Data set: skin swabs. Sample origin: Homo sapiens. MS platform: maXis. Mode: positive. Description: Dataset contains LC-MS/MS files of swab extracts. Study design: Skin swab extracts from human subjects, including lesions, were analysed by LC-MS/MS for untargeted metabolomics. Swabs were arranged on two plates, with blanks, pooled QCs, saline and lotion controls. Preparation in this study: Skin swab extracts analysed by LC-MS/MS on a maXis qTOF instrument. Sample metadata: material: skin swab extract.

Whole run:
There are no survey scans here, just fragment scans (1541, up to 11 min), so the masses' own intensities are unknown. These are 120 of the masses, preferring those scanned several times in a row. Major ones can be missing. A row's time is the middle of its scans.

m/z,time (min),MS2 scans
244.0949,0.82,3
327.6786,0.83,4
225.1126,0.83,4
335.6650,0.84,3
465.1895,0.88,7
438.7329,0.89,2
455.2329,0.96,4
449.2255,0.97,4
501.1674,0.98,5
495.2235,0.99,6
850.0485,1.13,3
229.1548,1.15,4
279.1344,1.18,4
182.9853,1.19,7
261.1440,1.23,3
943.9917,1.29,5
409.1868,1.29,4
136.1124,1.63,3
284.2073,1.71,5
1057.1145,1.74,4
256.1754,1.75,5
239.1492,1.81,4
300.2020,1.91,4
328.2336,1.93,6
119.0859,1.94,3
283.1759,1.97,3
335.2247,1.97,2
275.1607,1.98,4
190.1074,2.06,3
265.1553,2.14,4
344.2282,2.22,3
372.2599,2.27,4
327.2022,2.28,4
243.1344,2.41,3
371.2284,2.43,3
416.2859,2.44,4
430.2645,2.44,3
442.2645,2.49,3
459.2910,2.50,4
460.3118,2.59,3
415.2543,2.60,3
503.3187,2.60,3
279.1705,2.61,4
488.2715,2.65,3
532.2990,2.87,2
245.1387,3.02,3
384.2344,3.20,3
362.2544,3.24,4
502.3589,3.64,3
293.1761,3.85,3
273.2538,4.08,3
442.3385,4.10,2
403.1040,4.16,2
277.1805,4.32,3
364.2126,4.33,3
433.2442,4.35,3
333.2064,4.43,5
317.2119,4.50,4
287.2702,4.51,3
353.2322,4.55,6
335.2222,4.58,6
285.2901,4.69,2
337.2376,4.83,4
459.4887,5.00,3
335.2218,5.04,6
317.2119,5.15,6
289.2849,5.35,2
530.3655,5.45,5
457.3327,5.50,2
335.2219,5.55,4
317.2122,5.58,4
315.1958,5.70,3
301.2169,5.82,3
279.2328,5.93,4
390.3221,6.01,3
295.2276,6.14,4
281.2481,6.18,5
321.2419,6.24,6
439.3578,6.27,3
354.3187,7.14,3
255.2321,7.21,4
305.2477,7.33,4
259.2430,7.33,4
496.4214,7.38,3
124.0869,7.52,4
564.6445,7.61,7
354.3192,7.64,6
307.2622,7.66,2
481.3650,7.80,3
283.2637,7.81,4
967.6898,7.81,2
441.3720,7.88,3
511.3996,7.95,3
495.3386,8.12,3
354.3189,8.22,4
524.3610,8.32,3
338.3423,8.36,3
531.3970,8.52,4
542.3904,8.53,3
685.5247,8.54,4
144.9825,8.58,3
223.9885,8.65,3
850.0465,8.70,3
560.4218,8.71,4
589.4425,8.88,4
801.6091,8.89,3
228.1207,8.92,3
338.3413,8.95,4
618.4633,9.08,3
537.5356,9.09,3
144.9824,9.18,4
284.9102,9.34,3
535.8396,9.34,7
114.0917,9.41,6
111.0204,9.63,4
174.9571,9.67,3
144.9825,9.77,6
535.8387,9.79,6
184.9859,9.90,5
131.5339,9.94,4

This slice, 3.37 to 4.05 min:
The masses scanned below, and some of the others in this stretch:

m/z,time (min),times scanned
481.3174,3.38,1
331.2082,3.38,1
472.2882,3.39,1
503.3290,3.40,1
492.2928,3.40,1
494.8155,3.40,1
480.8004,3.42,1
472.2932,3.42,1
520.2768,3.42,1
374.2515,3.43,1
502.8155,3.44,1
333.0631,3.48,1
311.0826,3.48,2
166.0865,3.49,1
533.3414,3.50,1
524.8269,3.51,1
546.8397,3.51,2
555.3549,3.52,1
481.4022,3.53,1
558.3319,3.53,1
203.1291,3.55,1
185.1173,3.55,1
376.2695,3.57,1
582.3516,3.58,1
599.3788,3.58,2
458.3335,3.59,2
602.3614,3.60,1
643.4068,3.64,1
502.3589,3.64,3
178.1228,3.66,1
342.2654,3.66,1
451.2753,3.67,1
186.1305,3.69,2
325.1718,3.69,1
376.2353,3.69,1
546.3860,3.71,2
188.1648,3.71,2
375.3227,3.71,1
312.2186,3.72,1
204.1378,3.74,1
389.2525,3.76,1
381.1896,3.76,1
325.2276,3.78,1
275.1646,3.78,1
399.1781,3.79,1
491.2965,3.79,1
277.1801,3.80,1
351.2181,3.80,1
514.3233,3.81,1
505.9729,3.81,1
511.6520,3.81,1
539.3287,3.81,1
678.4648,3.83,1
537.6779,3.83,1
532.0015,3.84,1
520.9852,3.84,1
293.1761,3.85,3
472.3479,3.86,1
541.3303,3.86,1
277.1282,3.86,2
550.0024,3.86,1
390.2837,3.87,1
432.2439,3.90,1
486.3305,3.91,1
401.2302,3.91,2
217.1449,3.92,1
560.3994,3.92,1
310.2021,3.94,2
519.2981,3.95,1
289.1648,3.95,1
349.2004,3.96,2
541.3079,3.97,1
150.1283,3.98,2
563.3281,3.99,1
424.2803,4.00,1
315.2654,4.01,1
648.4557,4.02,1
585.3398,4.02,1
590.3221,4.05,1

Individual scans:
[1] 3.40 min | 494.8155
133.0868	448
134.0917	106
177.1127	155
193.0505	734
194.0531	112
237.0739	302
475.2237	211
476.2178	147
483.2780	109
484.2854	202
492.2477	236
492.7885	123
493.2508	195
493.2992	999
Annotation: Unknown.

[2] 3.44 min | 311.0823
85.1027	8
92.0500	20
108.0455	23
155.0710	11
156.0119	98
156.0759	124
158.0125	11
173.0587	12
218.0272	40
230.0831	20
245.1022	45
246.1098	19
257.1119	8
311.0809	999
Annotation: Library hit: Sulfadimethoxine; C12H14N4O4S; [M+H]+; c1cc(S(=O)(=O)Nc2cc(OC)nc(OC)n2)ccc1N. Belongs to Benzenoids / Benzene and substituted derivatives.
Assigned peaks:
- m/z 92.0500 C6H6N+ (piece *c1ccc(N)cc1)
- m/z 108.0455 C6H6NO+
- m/z 155.0710 C8H11O3+
- m/z 156.0119 C6H6NO2S+ (piece *S(=O)(=O)c1ccc(N)cc1)
- m/z 156.0759 C6H10N3O2+ (piece *Nc1cc(OC)nc(OC)n1)
- m/z 218.0272 C11H8NO2S+
- m/z 245.1022 C12H13N4O2+
- m/z 311.0809 C12H15N4O4S+ (precursor)

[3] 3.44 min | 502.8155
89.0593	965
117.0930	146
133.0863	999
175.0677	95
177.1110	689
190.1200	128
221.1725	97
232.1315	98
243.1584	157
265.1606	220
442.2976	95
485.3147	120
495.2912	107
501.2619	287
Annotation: Fragments with one fitting formula: 117.0930 C6H13O2+, 89.0593 C4H9O2+. Commonly read as 89.0593 (polyethylene glycol unit), though other structures fit.

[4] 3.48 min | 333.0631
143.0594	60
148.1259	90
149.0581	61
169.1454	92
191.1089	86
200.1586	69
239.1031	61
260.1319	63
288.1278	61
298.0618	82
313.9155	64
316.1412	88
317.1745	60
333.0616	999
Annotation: Appears at about the same time as scan 2, and together they fit one molecule, C12H14N4O4S, as [M+H]+ there and [M+Na]+ here. So this ion is probably C12H14N4NaO4S+.

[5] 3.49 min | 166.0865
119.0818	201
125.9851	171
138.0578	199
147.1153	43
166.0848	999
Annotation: Best ion formula, uncertain: C9H12NO2+.

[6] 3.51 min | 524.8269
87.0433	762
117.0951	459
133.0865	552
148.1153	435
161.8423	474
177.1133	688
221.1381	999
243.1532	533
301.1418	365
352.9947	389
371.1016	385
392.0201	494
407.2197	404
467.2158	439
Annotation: Fragments with one fitting formula: 87.0433 C4H7O2+.

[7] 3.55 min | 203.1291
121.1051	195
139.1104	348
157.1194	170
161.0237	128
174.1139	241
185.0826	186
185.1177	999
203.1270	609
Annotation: Tentatively Sebacic acid, O=C(O)CCCCCCCCC(=O)O (C10H18O4, [M+H]+). (p = 0.52).
Assigned peaks:
- m/z 139.1104 C9H15O+
- m/z 185.1177 C10H17O3+
- m/z 203.1270 C10H19O4+ (precursor)
Candidates for C10H18O4 [M+H]+, with the chance of each:
- Sebacic acid, O=C(O)CCCCCCCCC(=O)O: 0.52
- none of these: 0.48

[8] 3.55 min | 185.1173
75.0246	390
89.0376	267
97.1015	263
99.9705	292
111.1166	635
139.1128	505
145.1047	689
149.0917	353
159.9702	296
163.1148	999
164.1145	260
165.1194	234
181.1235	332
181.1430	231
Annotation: Ion formula C10H17O3+; adduct and structure open. This ion alone may not settle the call. Much of the strong signal is not assigned to this ion.

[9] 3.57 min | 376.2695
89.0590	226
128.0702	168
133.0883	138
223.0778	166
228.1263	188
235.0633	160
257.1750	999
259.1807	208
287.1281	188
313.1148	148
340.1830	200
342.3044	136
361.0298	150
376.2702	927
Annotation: Ranked ion formulas (unconfirmed): C19H38NO6+ 0.12. Fragments with one fitting formula: 89.0590 C4H9O2+. Commonly read as 89.0590 (polyethylene glycol unit), though other structures fit.

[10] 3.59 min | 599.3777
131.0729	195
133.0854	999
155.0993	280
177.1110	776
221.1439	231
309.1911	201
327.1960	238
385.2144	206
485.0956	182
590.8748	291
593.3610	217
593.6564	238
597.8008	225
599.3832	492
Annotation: Not annotated.

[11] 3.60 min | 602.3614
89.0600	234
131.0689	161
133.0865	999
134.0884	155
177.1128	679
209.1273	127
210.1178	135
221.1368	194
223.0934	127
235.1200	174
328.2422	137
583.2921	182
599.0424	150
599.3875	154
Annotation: Fragments with one fitting formula: 89.0600 C4H9O2+. Commonly read as 89.0600 (polyethylene glycol unit), though other structures fit.

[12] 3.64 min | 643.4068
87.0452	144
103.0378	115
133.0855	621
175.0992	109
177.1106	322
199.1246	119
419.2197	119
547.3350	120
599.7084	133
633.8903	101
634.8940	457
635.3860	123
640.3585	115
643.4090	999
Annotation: Fragments with one fitting formula: 103.0378 C4H7O3+, 87.0452 C4H7O2+.

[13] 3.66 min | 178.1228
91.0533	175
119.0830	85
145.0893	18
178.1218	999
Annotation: Likely formula C11H15NO ([M+H]+, ion C11H16NO+). (p = 0.97). Likely class: Benzene and substituted derivatives.
Assigned peaks:
- m/z 91.0533 C7H7+
- m/z 178.1218 C11H16NO+ (precursor)
Candidates for C11H15NO [M+H]+, with the chance of each:
- Mephedrone, CNC(C)C(=O)c1ccc(C)cc1: 0.37
- 2-(1-phenylpropan-2-ylamino)acetaldehyde, CC(Cc1ccccc1)NCC=O: 0.04
- CC(=O)NC(C)Cc1ccccc1: 0.03
- none of these: 0.56

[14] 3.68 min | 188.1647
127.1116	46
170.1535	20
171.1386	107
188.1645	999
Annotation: Tentatively NAE 8:0, CCCCCCCC(=O)NCCO (C10H21NO2, [M+H]+). (p = 0.55).
Assigned peaks:
- m/z 127.1116 C8H15O+
- m/z 170.1535 C10H20NO+
- m/z 171.1386 C10H19O2+
- m/z 188.1645 C10H22NO2+ (precursor)
Candidates for C10H21NO2 [M+H]+, with the chance of each:
- NAE 8:0, CCCCCCCC(=O)NCCO: 0.55
- 2-aminoethyl octanoate, CCCCCCCC(=O)OCCN (in silico): 0.03
- none of these: 0.42

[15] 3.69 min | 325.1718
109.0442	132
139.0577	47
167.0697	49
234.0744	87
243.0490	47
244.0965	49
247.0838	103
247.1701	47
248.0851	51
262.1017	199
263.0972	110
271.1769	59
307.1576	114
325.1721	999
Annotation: Tentatively Citalopram, CN(C)CCCC1(c2ccc(F)cc2)OCc2cc(C#N)ccc21 (C20H21FN2O, [M+H]+).

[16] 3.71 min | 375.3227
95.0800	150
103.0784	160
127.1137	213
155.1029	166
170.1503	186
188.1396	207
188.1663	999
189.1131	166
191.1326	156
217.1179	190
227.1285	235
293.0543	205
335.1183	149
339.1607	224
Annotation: Elutes with scan 14, and the two masses fit one molecule, C10H21NO2, as [M+H]+ there and [2M+H]+ here. So this ion is probably C20H43N2O4+.

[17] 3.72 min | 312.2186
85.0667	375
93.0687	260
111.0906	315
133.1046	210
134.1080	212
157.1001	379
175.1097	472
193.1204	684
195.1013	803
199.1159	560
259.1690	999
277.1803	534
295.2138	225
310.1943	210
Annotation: Ranked ion formulas (unconfirmed): C17H30NO4+ 0.25. Mass differences fit H2O + NH3 to 277.1803. Fragments with one fitting formula: 85.0667 C5H9O+.

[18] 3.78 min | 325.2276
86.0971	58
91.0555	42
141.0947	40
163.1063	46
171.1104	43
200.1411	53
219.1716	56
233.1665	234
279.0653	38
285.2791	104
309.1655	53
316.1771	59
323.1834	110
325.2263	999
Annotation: Tentatively Denatonium, CC[N+](CC)(CC(=O)Nc1c(C)cccc1C)Cc1ccccc1 (C21H29N2O, [M]+).

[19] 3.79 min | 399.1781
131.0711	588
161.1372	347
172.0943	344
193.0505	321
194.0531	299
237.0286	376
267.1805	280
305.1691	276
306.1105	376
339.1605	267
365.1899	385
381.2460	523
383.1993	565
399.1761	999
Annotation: Mass differences fit H2S to 365.1899, C2H4O2 to 339.1605.

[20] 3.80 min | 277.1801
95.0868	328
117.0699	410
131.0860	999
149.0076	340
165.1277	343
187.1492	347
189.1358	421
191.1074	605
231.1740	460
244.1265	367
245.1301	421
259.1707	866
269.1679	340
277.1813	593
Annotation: Ion formula C17H25O3+; adduct and structure open. (p = 0.96).
Assigned peaks:
- m/z 95.0868 C7H11+
- m/z 117.0699 C9H9+
- m/z 131.0860 C10H11+
- m/z 165.1277 C11H17O+
- m/z 187.1492 C14H19+
- m/z 191.1074 C12H15O2+
- m/z 231.1740 C16H23O+
- m/z 259.1707 C17H23O2+
- m/z 277.1813 C17H25O3+ (precursor)

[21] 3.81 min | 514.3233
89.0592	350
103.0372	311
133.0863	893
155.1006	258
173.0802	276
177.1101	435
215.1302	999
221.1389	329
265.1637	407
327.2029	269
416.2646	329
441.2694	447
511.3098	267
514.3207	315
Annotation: Best ion formula, uncertain: C23H48NO11+. A better scan would help confirm this. (p = 0.77).
Assigned peaks:
- m/z 89.0592 C4H9O2+
- m/z 103.0372 C4H7O3+
- m/z 133.0863 C6H13O3+
- m/z 173.0802 C8H13O4+
- m/z 221.1389 C10H21O5+
- m/z 265.1637 C12H25O6+
- m/z 327.2029 C14H31O8+
- m/z 416.2646 C21H38NO7+
- m/z 441.2694 C20H41O10+
- m/z 514.3207 C23H48NO11+ (precursor)
Candidates, with the chance of each:
- C#CCOCCOCCOCCOCCOCCOCCOCCOCCOCCOCCO as [M+NH4]+: 0.15
- CC(C)(C)OC(=O)NCCOCCOCCOCCOCCOCCOCCOCCOCCO as [M+H]+: 0.03
- none of these: 0.82

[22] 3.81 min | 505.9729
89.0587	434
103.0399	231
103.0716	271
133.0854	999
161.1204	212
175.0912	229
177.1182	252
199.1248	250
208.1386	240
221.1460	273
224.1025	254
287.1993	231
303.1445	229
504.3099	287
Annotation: Fragments with one fitting formula: 89.0587 C4H9O2+. Commonly read as 89.0587 (polyethylene glycol unit), though other structures fit.

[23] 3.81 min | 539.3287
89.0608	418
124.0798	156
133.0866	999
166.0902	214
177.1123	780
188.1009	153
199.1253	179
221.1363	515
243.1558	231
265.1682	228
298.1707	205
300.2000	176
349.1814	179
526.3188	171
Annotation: Fragments with one fitting formula: 89.0608 C4H9O2+. Commonly read as 89.0608 (polyethylene glycol unit), though other structures fit.

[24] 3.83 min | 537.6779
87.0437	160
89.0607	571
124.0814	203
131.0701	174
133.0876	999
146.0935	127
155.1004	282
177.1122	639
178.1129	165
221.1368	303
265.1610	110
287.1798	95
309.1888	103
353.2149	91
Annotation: Fragments with one fitting formula: 89.0607 C4H9O2+, 87.0437 C4H7O2+. Commonly read as 89.0607 (polyethylene glycol unit), though other structures fit.

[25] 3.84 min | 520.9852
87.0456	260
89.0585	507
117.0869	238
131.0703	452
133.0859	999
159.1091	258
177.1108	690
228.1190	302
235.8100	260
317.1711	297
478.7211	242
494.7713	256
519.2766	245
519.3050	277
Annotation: Fragments with one fitting formula: 89.0585 C4H9O2+, 87.0456 C4H7O2+. Commonly read as 89.0585 (polyethylene glycol unit), though other structures fit.

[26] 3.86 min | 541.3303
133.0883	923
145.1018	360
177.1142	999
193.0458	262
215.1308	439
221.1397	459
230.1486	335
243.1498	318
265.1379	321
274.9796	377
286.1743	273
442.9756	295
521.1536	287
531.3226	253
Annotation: Unassigned.

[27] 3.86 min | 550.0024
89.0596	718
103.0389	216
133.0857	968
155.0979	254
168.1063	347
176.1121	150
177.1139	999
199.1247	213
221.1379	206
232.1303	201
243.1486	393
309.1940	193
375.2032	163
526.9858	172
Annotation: Fragments with one fitting formula: 89.0596 C4H9O2+. Commonly read as 89.0596 (polyethylene glycol unit), though other structures fit.

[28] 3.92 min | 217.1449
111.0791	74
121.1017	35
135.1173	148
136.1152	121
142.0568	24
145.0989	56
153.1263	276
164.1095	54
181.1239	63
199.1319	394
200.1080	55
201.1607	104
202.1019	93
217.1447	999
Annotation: Likely formula C11H20O4 ([M+H]+, ion C11H21O4+). (p = 0.79).
Assigned peaks:
- m/z 111.0791 C7H11O+
- m/z 121.1017 C9H13+
- m/z 135.1173 C10H15+
- m/z 153.1263 C10H17O+
- m/z 181.1239 C11H17O2+
- m/z 199.1319 C11H19O3+
- m/z 217.1447 C11H21O4+ (precursor)
Candidates for C11H20O4 [M+H]+, with the chance of each:
- Undecanedioic acid, O=C(O)CCCCCCCCCC(=O)O: 0.43
- 2-propan-2-yloctanedioic acid, CC(C)C(CCCCCC(=O)O)C(=O)O: 0.05
- 3,4-dimethylnonanedioic acid, CC(CCCCC(=O)O)C(C)CC(=O)O: 0.04
- none of these: 0.48

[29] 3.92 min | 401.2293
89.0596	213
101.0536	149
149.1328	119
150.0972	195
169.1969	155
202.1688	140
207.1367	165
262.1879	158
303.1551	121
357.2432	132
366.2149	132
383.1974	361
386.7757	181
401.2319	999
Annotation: Mass differences fit CO2 to 357.2432. Fragments with one fitting formula: 169.1969 C12H25+, 89.0596 C4H9O2+. Commonly read as 89.0596 (polyethylene glycol unit), though other structures fit.

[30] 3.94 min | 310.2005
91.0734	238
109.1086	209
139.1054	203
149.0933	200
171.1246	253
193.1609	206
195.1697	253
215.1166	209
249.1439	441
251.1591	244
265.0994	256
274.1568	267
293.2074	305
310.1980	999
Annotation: Best ion formula, uncertain: C17H28NO4+. A better scan would help confirm this. Much of the strong signal is not assigned to this ion.

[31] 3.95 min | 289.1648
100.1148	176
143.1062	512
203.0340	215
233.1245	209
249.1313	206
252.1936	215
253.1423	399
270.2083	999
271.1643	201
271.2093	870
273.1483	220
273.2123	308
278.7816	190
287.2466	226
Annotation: Mass differences fit 2 H2O to 253.1423, C6H10O4 to 143.1062.

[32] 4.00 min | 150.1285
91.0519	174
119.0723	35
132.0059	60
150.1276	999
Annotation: Best ion formula, uncertain: C10H16N+.

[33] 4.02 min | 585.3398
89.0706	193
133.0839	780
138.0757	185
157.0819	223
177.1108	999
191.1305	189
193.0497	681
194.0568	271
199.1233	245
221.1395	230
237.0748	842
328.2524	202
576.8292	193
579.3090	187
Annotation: Fragments with one fitting formula: 89.0706 C3H9N2O+.

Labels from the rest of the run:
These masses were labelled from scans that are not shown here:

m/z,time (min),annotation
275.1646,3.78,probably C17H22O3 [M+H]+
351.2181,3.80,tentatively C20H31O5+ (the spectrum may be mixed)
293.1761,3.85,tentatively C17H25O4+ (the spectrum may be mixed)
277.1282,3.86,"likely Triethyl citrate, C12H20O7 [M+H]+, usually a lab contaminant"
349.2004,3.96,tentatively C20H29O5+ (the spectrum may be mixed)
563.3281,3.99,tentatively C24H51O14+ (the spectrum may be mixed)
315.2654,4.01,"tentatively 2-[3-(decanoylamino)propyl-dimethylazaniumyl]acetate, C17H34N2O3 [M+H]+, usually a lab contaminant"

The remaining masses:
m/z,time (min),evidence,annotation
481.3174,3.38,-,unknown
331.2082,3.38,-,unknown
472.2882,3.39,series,"likely an ethoxylated polymer, one of a series with steps of C2H4O"
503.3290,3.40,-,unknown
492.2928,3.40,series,"likely an ethoxylated polymer, one of a series with steps of C2H4O"
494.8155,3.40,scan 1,unknown
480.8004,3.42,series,"likely an ethoxylated polymer, one of a series with steps of C2H4O"
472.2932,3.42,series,"likely an ethoxylated polymer, one of a series with steps of C2H4O"
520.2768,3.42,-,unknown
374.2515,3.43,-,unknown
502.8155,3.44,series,"likely an ethoxylated polymer, one of a series with steps of C2H4O"
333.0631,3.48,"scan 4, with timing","probably [M+Na]+ of the molecule that gives 311.0826 (putatively Sulfadimethoxine), often an added standard"
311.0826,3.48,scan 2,"putatively Sulfadimethoxine, C12H14N4O4S [M+H]+, often an added standard"
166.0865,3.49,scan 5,tentatively C9H12NO2+
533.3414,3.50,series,"likely an ethoxylated polymer, one of a series with steps of C2H4O"
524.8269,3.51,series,"likely an ethoxylated polymer, one of a series with steps of C2H4O"
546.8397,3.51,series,"likely an ethoxylated polymer, one of a series with steps of C2H4O"
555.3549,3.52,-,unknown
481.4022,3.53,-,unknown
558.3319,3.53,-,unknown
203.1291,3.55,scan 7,"tentatively Sebacic acid, C10H18O4 [M+H]+"
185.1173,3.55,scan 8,probably C10H17O3+ (the spectrum may be mixed)
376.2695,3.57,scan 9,unknown
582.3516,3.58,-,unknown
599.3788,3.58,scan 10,unknown
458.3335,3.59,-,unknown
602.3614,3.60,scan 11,unknown
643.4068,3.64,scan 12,unknown
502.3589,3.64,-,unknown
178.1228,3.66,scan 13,probably C11H15NO [M+H]+
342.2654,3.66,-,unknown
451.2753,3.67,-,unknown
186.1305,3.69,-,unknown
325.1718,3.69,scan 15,"tentatively Citalopram, C20H21FN2O [M+H]+"
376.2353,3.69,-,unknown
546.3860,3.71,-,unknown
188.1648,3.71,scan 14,"tentatively NAE 8:0, C10H21NO2 [M+H]+"
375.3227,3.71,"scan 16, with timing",probably [2M+H]+ of the molecule that gives 188.1648 (tentatively NAE 8:0)
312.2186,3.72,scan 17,unknown
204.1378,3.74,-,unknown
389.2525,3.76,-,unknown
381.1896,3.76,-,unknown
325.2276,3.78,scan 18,"tentatively Denatonium, C21H29N2O [M]+, usually a lab contaminant"
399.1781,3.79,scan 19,unknown
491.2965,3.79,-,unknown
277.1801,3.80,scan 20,C17H25O3+
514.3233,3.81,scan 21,tentatively C23H48NO11+
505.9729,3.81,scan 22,unknown
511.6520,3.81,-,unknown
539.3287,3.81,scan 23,unknown
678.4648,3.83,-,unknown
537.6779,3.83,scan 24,unknown
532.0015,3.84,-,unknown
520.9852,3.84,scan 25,unknown
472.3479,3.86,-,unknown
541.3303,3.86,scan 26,unknown
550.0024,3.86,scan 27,unknown
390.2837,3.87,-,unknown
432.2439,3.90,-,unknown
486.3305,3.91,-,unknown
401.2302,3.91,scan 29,unknown
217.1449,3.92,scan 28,probably C11H20O4 [M+H]+
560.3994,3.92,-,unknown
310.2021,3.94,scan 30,tentatively C17H28NO4+ (the spectrum may be mixed)
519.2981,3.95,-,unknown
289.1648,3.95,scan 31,unknown
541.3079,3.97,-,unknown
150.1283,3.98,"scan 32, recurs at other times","tentatively C10H16N+ (perhaps background, or a peak's tail)"
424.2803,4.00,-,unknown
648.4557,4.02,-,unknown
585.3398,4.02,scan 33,unknown
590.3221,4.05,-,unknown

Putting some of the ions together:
- At 3.48 min, 2 masses probably come from one molecule, putatively Sulfadimethoxine (C12H14N4O4S), often an added standard: 311.0826 [M+H]+ and 333.0631 [M+Na]+.
- At 3.71 min, 2 masses probably come from one molecule, tentatively NAE 8:0 (C10H21NO2): 188.1648 [M+H]+ and 375.3227 [2M+H]+.